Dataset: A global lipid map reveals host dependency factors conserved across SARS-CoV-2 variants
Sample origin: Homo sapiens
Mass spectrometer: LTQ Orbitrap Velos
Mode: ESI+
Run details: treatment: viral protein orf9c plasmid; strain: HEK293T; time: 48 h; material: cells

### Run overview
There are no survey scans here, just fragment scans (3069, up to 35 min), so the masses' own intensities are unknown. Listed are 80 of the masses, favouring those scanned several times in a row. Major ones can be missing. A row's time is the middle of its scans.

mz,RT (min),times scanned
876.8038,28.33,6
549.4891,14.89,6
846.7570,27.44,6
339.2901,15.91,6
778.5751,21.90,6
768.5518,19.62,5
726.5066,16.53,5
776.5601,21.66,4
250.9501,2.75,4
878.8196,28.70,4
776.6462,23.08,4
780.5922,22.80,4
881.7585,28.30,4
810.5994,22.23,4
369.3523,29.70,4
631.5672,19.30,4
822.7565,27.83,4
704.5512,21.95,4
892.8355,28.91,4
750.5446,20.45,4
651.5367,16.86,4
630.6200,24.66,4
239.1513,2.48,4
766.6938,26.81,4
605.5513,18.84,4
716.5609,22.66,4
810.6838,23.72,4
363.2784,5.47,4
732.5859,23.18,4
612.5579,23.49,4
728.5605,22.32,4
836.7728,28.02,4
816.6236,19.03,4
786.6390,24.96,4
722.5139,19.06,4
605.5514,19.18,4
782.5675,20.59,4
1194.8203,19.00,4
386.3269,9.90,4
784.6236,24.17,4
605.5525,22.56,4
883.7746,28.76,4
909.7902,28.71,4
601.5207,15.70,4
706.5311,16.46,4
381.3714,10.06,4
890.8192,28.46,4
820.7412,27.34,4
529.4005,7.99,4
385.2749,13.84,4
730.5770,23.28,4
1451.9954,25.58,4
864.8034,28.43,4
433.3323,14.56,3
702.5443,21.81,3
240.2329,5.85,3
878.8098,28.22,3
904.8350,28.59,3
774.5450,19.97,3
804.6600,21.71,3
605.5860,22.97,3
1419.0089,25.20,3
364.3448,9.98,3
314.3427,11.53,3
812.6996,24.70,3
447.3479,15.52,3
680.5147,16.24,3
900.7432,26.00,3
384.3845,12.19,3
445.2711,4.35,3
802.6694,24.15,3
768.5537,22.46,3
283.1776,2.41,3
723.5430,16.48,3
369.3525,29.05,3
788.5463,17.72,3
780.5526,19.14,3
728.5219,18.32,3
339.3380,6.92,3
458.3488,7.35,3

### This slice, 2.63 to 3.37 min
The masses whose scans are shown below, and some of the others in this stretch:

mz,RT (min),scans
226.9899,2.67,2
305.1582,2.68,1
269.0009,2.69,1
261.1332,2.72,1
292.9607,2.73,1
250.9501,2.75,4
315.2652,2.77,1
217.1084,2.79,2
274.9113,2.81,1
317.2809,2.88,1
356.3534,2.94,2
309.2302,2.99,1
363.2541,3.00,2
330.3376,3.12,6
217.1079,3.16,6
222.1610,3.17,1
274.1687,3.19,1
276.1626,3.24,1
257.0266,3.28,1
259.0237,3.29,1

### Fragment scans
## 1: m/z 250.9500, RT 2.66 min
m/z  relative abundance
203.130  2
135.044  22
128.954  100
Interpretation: Tentative composition C7H2Cl2N4NaO+. A better scan would help confirm this. Much of the strong signal is not assigned to this ion.

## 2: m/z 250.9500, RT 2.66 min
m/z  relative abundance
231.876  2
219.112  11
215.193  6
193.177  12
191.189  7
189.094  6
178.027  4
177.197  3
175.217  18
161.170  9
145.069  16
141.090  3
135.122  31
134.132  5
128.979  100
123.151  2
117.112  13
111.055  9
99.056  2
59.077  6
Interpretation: Tentative composition C7H2Cl2N4NaO+. A better scan would help confirm this. Much of the strong signal is not assigned to this ion.

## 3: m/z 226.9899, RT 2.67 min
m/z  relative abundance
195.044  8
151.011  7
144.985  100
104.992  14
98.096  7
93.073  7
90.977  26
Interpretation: Reads as inorganic or metal-containing ion. Estimated probability 0.80.

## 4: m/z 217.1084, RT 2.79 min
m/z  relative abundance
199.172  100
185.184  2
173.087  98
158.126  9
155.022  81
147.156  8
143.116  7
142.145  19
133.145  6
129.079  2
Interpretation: Tentative composition C10H17O5+. A better scan would help confirm this. Much of the strong signal is not assigned to this ion.

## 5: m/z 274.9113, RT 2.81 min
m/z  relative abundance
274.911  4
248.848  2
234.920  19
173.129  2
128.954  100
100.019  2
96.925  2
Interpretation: Reads as inorganic or metal-containing ion. Estimated probability 0.80.

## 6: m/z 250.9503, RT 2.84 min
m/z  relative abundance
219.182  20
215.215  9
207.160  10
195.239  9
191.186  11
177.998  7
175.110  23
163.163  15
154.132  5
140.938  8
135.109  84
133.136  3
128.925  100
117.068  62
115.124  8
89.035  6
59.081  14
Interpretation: Tentative composition C7H2Cl2N4NaO+. A better scan would help confirm this. Much of the strong signal is not assigned to this ion.

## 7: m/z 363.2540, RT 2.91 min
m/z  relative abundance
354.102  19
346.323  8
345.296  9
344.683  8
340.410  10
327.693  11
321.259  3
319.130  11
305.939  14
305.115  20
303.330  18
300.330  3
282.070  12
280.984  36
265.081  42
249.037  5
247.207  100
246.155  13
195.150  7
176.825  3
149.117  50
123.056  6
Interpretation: Tentative composition C22H35O4+. Much of the strong signal is not assigned to this ion.

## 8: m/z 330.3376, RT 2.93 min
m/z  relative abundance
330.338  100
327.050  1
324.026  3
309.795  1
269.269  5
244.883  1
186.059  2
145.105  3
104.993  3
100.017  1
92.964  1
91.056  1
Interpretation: Tentative composition C20H44NO2+.

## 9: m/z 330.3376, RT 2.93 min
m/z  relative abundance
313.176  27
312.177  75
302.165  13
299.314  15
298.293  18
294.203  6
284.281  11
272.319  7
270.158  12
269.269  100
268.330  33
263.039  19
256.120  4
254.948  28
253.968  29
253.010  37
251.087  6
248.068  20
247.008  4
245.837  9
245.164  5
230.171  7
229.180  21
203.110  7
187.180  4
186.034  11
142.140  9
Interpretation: Tentative composition C20H44NO2+. Much of the strong signal is not assigned to this ion.

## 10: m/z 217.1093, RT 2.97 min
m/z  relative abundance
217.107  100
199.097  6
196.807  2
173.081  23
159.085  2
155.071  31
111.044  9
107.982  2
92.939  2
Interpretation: By mass alone: 155.071 C8H11O3+, 111.044 C6H7O2+.

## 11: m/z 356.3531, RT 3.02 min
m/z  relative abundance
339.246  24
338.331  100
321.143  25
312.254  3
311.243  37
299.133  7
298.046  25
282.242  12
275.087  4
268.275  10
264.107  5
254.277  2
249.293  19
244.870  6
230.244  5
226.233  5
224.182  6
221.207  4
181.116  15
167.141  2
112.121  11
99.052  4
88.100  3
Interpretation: Composition C22H46NO2+; not identified further. Much of the strong signal is not assigned to this ion.

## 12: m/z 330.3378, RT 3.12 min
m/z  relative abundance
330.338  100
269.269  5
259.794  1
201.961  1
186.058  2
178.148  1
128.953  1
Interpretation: Tentative composition C20H44NO2+.

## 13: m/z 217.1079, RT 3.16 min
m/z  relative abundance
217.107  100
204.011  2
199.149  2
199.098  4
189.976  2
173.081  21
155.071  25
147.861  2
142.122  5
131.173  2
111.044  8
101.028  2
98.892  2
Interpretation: Tentative composition C10H17O5+. The call may need more than this one scan. Estimated probability 0.67.
Structure candidates, most likely first: bis(2-hydroxyethyl) hexanedioate, O=C(CCCCC(=O)OCCO)OCCO as [M+H-H2O]+ 0.09 | Lactone G (AA-DEG), O=C1CCCCC(=O)OCCOCCO1 as [M+H]+ 0.09 | 6-[2-(2-hydroxyethoxy)ethoxy]-6-oxohexanoic acid, O=C(O)CCCCC(=O)OCCOCCO as [M+H-H2O]+ 0.06 | other 0.76
Peaks: 217.107 C10H17O5+ (precursor) | 199.098 C10H15O4+ (H2O lost) | 173.081 C8H13O4+ (C2H4O lost) | 155.071 C8H11O3+ (C2H6O2 lost) | 111.044 C6H7O2+

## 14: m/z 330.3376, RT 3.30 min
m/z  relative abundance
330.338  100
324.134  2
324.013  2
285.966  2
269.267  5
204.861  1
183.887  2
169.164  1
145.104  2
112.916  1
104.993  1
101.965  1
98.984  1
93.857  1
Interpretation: Tentative composition C20H44NO2+.

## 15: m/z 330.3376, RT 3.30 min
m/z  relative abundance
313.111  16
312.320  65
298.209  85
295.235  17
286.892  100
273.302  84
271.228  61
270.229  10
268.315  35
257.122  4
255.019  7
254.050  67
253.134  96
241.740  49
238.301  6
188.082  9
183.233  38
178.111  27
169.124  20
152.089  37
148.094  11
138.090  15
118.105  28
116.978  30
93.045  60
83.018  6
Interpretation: Tentative composition C20H44NO2+. Much of the strong signal is not assigned to this ion.

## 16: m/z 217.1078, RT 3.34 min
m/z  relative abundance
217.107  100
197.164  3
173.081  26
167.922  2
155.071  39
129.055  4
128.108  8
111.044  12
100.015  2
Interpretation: Tentative composition C10H17O5+. The call may need more than this one scan. Estimated probability 0.69.
Structure candidates, most likely first: bis(2-hydroxyethyl) hexanedioate, O=C(CCCCC(=O)OCCO)OCCO as [M+H-H2O]+ 0.09 | Lactone G (AA-DEG), O=C1CCCCC(=O)OCCOCCO1 as [M+H]+ 0.09 | 6-[2-(2-hydroxyethoxy)ethoxy]-6-oxohexanoic acid, O=C(O)CCCCC(=O)OCCOCCO as [M+H-H2O]+ 0.06 | other 0.76
Peaks: 217.107 C10H17O5+ (precursor) | 173.081 C8H13O4+ (C2H4O lost) | 155.071 C8H11O3+ (C2H6O2 lost) | 129.055 C6H9O3+ (C4H8O2 lost) | 111.044 C6H7O2+

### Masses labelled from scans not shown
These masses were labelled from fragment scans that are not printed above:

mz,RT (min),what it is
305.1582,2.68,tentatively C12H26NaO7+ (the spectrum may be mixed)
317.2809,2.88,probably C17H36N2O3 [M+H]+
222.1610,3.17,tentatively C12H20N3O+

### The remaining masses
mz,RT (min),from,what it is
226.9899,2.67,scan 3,probably an inorganic or metal-containing ion
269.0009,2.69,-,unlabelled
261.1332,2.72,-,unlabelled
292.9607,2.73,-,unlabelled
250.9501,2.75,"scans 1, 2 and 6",tentatively C7H2Cl2N4NaO+ (the spectrum may be mixed)
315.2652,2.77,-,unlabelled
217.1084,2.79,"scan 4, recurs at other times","tentatively C10H17O5+ (the spectrum may be mixed) (perhaps background, or a peak's tail)"
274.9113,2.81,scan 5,probably an inorganic or metal-containing ion
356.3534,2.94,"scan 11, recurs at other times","probably C22H46NO2+ (the spectrum may be mixed) (perhaps background, or a peak's tail)"
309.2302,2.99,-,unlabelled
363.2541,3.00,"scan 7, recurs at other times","tentatively C22H35O4+ (the spectrum may be mixed) (perhaps background, or a peak's tail)"
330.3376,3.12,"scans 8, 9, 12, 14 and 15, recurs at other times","tentatively C20H44NO2+ (perhaps background, or a peak's tail)"
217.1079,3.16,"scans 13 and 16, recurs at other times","tentatively C10H17O5+ (perhaps background, or a peak's tail)"
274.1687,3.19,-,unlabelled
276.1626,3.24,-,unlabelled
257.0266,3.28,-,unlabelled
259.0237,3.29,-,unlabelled